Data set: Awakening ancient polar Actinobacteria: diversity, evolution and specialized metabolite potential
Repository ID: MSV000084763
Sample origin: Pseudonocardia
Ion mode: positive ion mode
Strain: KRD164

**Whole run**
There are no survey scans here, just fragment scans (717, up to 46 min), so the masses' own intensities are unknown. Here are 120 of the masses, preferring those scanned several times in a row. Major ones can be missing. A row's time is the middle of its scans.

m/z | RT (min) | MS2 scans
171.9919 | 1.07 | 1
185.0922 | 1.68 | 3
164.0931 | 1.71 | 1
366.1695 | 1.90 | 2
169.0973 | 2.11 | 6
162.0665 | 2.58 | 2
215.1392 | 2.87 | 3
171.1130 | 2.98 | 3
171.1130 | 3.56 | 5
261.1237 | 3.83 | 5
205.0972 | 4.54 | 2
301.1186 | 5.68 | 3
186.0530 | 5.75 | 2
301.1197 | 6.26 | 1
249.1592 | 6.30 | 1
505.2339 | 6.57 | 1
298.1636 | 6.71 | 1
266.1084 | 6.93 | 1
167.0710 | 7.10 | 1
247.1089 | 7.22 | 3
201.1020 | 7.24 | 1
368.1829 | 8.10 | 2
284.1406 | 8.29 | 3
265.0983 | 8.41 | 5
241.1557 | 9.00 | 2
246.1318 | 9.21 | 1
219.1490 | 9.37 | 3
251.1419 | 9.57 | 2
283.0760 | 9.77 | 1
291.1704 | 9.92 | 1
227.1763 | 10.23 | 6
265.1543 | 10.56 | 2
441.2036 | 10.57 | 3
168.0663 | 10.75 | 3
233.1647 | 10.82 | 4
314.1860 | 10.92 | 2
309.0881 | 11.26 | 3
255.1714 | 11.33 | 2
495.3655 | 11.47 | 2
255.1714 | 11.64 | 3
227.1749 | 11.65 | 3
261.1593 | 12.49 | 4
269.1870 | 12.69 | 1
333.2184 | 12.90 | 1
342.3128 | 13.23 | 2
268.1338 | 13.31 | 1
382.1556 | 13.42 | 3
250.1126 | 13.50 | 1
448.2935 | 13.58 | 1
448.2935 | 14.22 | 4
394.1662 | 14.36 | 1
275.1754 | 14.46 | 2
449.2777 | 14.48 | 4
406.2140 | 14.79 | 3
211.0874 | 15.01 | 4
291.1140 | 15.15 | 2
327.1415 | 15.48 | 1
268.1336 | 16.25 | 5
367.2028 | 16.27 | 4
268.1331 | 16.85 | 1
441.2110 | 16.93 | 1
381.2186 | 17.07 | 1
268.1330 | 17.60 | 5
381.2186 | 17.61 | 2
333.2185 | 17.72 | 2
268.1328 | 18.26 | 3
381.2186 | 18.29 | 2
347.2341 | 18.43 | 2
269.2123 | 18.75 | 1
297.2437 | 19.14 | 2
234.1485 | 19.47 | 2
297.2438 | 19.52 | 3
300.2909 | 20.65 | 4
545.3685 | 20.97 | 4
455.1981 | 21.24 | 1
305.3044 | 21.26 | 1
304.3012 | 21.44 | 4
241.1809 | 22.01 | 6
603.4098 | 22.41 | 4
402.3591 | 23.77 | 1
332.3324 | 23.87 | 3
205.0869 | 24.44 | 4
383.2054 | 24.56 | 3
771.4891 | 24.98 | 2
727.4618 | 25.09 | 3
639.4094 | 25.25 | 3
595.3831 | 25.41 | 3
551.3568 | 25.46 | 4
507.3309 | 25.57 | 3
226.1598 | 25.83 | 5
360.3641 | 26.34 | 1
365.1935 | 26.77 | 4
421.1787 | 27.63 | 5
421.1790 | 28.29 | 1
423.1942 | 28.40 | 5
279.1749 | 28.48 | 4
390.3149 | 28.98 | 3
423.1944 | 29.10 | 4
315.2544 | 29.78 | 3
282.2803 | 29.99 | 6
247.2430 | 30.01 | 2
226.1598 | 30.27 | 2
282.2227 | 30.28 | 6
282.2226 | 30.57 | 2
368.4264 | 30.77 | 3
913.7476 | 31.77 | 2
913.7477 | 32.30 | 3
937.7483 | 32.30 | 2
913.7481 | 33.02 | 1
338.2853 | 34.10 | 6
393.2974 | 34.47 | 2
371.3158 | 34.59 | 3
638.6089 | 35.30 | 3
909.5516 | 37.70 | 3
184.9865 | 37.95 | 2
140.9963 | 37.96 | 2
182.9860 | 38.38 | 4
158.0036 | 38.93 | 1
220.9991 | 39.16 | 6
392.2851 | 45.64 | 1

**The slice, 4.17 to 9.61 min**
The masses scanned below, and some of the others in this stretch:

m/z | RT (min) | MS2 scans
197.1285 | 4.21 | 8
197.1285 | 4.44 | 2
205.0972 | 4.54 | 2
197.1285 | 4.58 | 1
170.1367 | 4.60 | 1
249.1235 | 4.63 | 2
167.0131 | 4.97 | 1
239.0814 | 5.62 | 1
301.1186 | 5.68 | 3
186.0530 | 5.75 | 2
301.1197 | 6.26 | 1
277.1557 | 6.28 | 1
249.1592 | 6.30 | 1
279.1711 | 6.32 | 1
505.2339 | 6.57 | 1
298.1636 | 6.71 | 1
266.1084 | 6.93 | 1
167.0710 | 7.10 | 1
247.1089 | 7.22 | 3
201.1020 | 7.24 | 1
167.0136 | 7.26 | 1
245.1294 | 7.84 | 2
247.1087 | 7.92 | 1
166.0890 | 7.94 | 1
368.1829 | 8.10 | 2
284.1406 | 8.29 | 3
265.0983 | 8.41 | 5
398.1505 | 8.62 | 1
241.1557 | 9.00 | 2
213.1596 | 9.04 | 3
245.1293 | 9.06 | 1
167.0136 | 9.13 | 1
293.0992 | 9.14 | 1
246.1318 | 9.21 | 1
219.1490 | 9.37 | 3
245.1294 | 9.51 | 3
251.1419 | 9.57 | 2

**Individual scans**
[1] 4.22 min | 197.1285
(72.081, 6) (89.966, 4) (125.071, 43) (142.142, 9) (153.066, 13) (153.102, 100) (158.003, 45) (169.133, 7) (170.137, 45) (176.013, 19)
Tentative composition C10H17N2O2+.
Peak assignments:
72.081 C4H10N+
125.071 C6H9N2O+
153.066 C7H9N2O2+
153.102 C8H13N2O+
169.133 C9H17N2O+

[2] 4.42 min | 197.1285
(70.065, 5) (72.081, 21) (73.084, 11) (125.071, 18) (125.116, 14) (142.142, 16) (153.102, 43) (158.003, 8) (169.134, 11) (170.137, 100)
Tentative composition C10H17N2O2+. Much of the strong signal is not assigned to this ion.

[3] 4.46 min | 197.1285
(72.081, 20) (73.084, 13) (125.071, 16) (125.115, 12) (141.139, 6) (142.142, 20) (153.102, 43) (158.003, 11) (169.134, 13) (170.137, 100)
Tentative composition C10H17N2O2+. Much of the strong signal is not assigned to this ion.

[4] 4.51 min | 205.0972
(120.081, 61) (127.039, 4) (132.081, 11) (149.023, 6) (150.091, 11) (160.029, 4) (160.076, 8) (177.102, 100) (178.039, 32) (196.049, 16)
C11H13N2O2+; most likely C11H12N2O2 as [M+H]+. No structure assigned.
Candidates for C11H12N2O2 [M+H]+, with the chance of each:
O=C1CNC(=O)C(Cc2ccccc2)N1 8%
N-(2-oxo-4-phenylpyrrolidin-3-yl)formamide, O=CNC1C(=O)NCC1c1ccccc1 3%
none of these 89%
Peak assignments:
120.081 C8H10N+
132.081 C9H10N+
150.091 C9H12NO+
160.076 C10H10NO+
177.102 C10H13N2O+

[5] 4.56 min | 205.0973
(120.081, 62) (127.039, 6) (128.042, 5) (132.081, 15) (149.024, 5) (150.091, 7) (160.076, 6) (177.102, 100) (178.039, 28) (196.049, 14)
C11H13N2O2+; most likely C11H12N2O2 as [M+H]+. No structure assigned.
Peak assignments:
120.081 C8H10N+
132.081 C9H10N+
150.091 C9H12NO+
160.076 C10H10NO+
177.102 C10H13N2O+

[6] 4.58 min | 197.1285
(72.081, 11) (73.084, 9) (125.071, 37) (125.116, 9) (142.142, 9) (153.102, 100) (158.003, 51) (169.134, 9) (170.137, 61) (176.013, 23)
Tentative composition C10H17N2O2+.
Peak assignments:
72.081 C4H10N+
125.071 C6H9N2O+
153.102 C8H13N2O+
169.134 C9H17N2O+

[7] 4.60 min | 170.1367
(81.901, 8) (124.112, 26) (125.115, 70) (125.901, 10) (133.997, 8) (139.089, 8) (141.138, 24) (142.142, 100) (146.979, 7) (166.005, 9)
Losses from the precursor: CO to 142.142, CH3NO to 125.115.

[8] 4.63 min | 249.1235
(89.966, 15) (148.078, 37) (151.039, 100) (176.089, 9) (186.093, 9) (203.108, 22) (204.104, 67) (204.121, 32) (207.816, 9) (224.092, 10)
No confident match or formula.

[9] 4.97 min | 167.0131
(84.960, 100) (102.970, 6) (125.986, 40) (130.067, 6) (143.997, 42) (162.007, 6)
Likely inorganic or metal-containing ion.

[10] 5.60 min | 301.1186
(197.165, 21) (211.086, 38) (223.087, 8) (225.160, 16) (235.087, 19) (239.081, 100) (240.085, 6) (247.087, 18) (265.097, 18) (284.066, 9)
Tentatively 3,4,5-trihydroxy-1-(9H-pyrido[3,4-b]indol-1-yl)pentan-1-one, O=C(CC(O)C(O)CO)c1nccc2c1[nH]c1ccccc12 (C16H16N2O4, [M+H]+). Likely class: Harmala alkaloids.
Candidates for C16H16N2O4 [M+H]+, with the chance of each:
3,4,5-trihydroxy-1-(9H-pyrido[3,4-b]indol-1-yl)pentan-1-one, O=C(CC(O)C(O)CO)c1nccc2c1[nH]c1ccccc12 52%
3,4,5-trihydroxy-2-(9H-pyrido[3,4-b]indol-1-yl)pentanal, O=CC(c1nccc2c1[nH]c1ccccc12)C(O)C(O)CO 8%
none of these 40%
Peak assignments:
211.086 C13H11N2O+
223.087 C14H11N2O+
235.087 C15H11N2O+
239.081 C14H11N2O2+
247.087 C16H11N2O+
265.097 C16H13N2O2+

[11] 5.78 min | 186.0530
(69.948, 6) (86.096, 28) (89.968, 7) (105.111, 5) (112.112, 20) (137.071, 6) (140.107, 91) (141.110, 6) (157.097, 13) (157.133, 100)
Tentative composition C9H9NNaO2+. Another ion of the same compound would help confirm this. Much of the strong signal is not assigned to this ion.

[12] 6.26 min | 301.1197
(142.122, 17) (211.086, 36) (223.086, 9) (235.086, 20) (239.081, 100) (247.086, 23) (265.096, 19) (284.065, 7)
Composition C16H17N2O4+; not identified further.

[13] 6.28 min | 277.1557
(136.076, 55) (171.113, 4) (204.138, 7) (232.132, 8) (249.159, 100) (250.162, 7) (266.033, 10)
Tentative composition C15H21N2O3+. This scan alone may not settle the call.

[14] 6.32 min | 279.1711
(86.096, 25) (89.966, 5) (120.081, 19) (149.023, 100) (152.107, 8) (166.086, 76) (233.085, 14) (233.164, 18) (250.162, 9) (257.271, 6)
C15H23N2O3+; most likely C15H22N2O3 as [M+H]+. No structure assigned.
Peak assignments:
86.096 C5H12N+
120.081 C8H10N+
149.023 C8H5O3+
152.107 C9H14NO+
166.086 C9H12NO2+

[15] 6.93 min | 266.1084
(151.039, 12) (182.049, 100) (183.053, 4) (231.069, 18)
Unknown.

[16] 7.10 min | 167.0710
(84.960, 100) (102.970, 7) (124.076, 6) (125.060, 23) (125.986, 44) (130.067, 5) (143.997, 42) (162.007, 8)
Probably not a sample metabolite as such: calcium adduct ion, CaC3H15N2O3+.

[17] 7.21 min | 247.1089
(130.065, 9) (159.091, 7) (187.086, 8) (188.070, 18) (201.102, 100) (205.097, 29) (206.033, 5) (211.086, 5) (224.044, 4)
[M+H]+, C13H14N2O3, CC(=O)NC(Cc1c[nH]c2ccccc12)C(=O)O, N-Acetyltryptophan [level 2]. Compound class: Carboxylic acids and derivatives.
Peak assignments:
130.065 C9H8N+ indolylmethyl (quinolinium)
159.091 C10H11N2+ tryptophan immonium
187.086 C11H11N2O+
188.070 C11H10NO2+ from *C(Cc1c[nH]c2ccccc12)C(=O)O
201.102 C12H13N2O+
205.097 C11H13N2O2+
211.086 C13H11N2O+

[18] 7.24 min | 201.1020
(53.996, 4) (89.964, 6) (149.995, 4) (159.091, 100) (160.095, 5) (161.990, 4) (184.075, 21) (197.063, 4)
Losses from the precursor: NH3 to 184.075, C2H2O to 159.091. Low-mass fragments fit 159.091 C10H11N2+. Often a marker: 159.091 (tryptophan immonium); isomers are possible.

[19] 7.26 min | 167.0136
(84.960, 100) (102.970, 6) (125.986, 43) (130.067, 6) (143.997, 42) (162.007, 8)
Likely inorganic or metal-containing ion.

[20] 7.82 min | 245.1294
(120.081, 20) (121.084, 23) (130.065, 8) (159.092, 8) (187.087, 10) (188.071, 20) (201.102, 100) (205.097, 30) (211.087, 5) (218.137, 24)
Composition C14H17N2O2+; not identified further.
Peak assignments:
120.081 C8H10N+
130.065 C9H8N+
159.092 C10H11N2+
187.087 C11H11N2O+
188.071 C11H10NO2+
201.102 C12H13N2O+
205.097 C11H13N2O2+
211.087 C13H11N2O+

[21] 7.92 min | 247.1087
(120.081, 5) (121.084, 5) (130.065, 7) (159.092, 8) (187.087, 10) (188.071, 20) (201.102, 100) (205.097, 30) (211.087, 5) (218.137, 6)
Putatively N-Acetyltryptophan (C13H14N2O3, [M+H]+): CC(=O)NC(Cc1c[nH]c2ccccc12)C(=O)O. Belongs to Carboxylic acids and derivatives.
Peak assignments:
130.065 C9H8N+ indolylmethyl (quinolinium)
159.092 C10H11N2+ tryptophan immonium
187.087 C11H11N2O+
188.071 C11H10NO2+ from *C(Cc1c[nH]c2ccccc12)C(=O)O
201.102 C12H13N2O+
205.097 C11H13N2O2+
211.087 C13H11N2O+

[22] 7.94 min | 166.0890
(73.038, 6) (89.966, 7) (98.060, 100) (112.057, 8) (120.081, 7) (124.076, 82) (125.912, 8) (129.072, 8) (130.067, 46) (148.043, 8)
Losses from the precursor: 2 H2O to 130.067.

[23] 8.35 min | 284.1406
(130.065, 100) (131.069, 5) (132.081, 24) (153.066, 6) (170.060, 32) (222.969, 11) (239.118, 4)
[M+H]+, C16H17N3O2, O=C1NC(Cc2c[nH]c3ccccc23)C(=O)N2CCCC12, cyclo(L-Trp-L-Pro) [level 2]. (Organic acids and derivatives > Carboxylic acids and derivatives).
Peak assignments:
130.065 C9H8N+ indolylmethyl (quinolinium)
132.081 C9H10N+ from *Cc1c[nH]c2ccccc12
153.066 C7H9N2O2+ from *C1NC(=O)C2CCCN2C1=O
170.060 C11H8NO+
239.118 C15H15N2O+

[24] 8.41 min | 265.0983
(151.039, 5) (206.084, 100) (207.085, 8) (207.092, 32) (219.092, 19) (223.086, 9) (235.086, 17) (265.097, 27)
Tentatively Perlolyrine, OCc1ccc(-c2nccc3c2[nH]c2ccccc23)o1 (C16H12N2O2, [M+H]+).
Candidates for C16H12N2O2 [M+H]+, with the chance of each:
Perlolyrine, OCc1ccc(-c2nccc3c2[nH]c2ccccc23)o1 66%
[2-(9H-pyrido[3,4-b]indol-1-yl)furan-3-yl]methanol, OCc1ccoc1-c1nccc2c1[nH]c1ccccc12 5%
OCc1ccc(-c2nccc3[nH]c4ccccc4c23)o1 4%
none of these 25%
Peak assignments:
206.084 C14H10N2+•
207.092 C14H11N2+
219.092 C15H11N2+
223.086 C14H11N2O+
235.086 C15H11N2O+
265.097 precursor

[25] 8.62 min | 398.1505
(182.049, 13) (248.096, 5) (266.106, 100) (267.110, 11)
Likely 2-Methylthioribosyl-trans-zeatin, CSc1nc(NCC=C(C)CO)c2ncn(C3OC(CO)C(O)C3O)c2n1 (C16H23N5O5S, [M+H]+).
Candidates for C16H23N5O5S [M+H]+, with the chance of each:
2-Methylthioribosyl-trans-zeatin, CSc1nc(NCC=C(C)CO)c2ncn(C3OC(CO)C(O)C3O)c2n1 70%
none of these 30%
Peak assignments:
266.106 C10H20NO5S+

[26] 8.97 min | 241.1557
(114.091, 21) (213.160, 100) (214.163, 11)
Tentative composition C12H21N2O3+. Likely class: Carboxylic acids and derivatives.
Peak assignments:
114.091 C6H12NO+
213.160 C11H21N2O2+

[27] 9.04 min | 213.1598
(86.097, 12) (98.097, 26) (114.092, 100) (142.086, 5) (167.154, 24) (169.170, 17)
Ranked ion formulas (unconfirmed): C11H21N2O2+ 0.75. If C11H21N2O2+: assigned ions: 169.170 C10H21N2+, 167.154 C10H19N2+, 142.086 C7H12NO2+, 114.092 C6H12NO+, 98.097 C6H12N+, 86.097 C5H12N+. Losses from the precursor: CO2 to 169.170, CH2O2 to 167.154.

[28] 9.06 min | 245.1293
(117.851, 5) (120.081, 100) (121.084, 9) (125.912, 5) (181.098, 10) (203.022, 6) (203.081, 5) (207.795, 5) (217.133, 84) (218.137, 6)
C14H17N2O2+; most likely C14H16N2O2 as [M+H]+. No structure assigned. This scan alone may not settle the call.
Candidates for C14H16N2O2 [M+H]+, with the chance of each:
cyclo(L-Phe-D-Pro), O=C1NC(Cc2ccccc2)C(=O)N2CCCC12 27%
CC1C(=O)N2CCCC2C(=O)N1c1ccccc1 5%
none of these 68%
Peak assignments:
120.081 C8H10N+
181.098 C9H13N2O2+
217.133 C13H17N2O+

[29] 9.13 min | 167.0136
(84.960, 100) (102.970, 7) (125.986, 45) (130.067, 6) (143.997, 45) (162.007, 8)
Likely inorganic or metal-containing ion.

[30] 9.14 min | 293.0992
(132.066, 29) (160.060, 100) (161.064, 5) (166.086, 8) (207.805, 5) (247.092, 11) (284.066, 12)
Likely EDTA, O=C(O)CN(CCN(CC(=O)O)CC(=O)O)CC(=O)O or a close isomer (C10H16N2O8, [M+H]+). Likely class: Carboxylic acids and derivatives.
Candidates for C10H16N2O8 [M+H]+, with the chance of each:
EDTA, O=C(O)CN(CCN(CC(=O)O)CC(=O)O)CC(=O)O 46%
none of these 54%
Peak assignments:
132.066 C5H10NO3+
160.060 C6H10NO4+
166.086 C9H12NO2+
247.092 C9H15N2O6+

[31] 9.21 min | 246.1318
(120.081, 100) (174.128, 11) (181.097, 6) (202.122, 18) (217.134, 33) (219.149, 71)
Low-mass fragments fit 174.128 C12H16N+, 120.081 C8H10N+. Often a marker: 120.081 (phenylalanine immonium); isomers are possible.

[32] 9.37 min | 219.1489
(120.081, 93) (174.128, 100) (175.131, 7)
Tentative composition C13H19N2O+. Likely class: Carboxylic acids and derivatives. This scan alone may not settle the call.
Candidates, with the chance of each:
3-benzyl-6,6-dimethylpiperazin-2-one, CC1(C)CNC(Cc2ccccc2)C(=O)N1 as [M+H]+ 12%
2-[(2-hydroxy-2-phenylethyl)amino]-3-methylbutanamide, CC(C)C(NCC(O)c1ccccc1)C(N)=O as [M+H-H2O]+ 3%
none of these 85%
Peak assignments:
120.081 C8H10N+
174.128 C12H16N+

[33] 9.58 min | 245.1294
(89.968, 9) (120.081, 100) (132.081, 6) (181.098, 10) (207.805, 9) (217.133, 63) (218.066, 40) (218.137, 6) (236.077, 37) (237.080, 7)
Composition C14H17N2O2+; not identified further.
Candidates for C14H16N2O2 [M+H]+, with the chance of each:
cyclo(L-Phe-D-Pro), O=C1NC(Cc2ccccc2)C(=O)N2CCCC12 25%
none of these 75%
Peak assignments:
120.081 C8H10N+
132.081 C9H10N+
181.098 C9H13N2O2+
217.133 C13H17N2O+

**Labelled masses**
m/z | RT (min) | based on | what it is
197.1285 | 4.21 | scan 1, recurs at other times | tentatively C10H17N2O2+ (perhaps background, or a peak's tail)
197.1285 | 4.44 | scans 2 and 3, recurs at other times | tentatively C10H17N2O2+ (the spectrum may be mixed) (perhaps background, or a peak's tail)
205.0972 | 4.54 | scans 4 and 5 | probably C11H12N2O2 [M+H]+
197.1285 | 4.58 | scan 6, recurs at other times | tentatively C10H17N2O2+ (perhaps background, or a peak's tail)
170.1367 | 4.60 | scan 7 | unlabelled
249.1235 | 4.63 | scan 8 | unlabelled
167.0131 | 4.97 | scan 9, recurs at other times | probably an inorganic or metal-containing ion (perhaps background, or a peak's tail)
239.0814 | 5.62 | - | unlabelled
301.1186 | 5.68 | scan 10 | tentatively 3,4,5-trihydroxy-1-(9H-pyrido[3,4-b]indol-1-yl)pentan-1-one, C16H16N2O4 [M+H]+
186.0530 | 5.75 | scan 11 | tentatively C9H9NNaO2+ (the spectrum may be mixed)
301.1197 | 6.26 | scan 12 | probably C16H17N2O4+
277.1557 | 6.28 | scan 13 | tentatively C15H21N2O3+
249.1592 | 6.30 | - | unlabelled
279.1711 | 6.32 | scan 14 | probably C15H22N2O3 [M+H]+
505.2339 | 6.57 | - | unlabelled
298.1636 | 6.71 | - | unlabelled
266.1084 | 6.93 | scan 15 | unlabelled
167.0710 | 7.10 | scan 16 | probably a calcium adduct ion
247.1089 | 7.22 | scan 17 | putatively N-Acetyltryptophan, C13H14N2O3 [M+H]+
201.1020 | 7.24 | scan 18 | unlabelled
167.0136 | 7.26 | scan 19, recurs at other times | probably an inorganic or metal-containing ion (perhaps background, or a peak's tail)
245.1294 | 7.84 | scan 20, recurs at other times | C14H17N2O2+ (perhaps background, or a peak's tail)
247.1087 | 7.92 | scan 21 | putatively N-Acetyltryptophan, C13H14N2O3 [M+H]+
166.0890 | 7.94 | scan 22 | unlabelled
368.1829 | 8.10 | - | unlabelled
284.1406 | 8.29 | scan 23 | putatively cyclo(L-Trp-L-Pro), C16H17N3O2 [M+H]+
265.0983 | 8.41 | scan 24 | tentatively Perlolyrine, C16H12N2O2 [M+H]+
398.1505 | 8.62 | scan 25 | likely 2-Methylthioribosyl-trans-zeatin, C16H23N5O5S [M+H]+
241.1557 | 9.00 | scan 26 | tentatively C12H21N2O3+
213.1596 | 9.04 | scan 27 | unlabelled
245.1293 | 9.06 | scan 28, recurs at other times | probably C14H16N2O2 [M+H]+ (perhaps background, or a peak's tail)
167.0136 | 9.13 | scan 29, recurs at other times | probably an inorganic or metal-containing ion (perhaps background, or a peak's tail)
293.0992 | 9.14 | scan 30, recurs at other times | likely EDTA or an isomer, C10H16N2O8 [M+H]+, usually a lab contaminant (perhaps background, or a peak's tail)
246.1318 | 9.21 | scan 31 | unlabelled
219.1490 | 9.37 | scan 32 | tentatively C13H19N2O+
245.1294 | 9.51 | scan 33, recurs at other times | C14H17N2O2+ (perhaps background, or a peak's tail)
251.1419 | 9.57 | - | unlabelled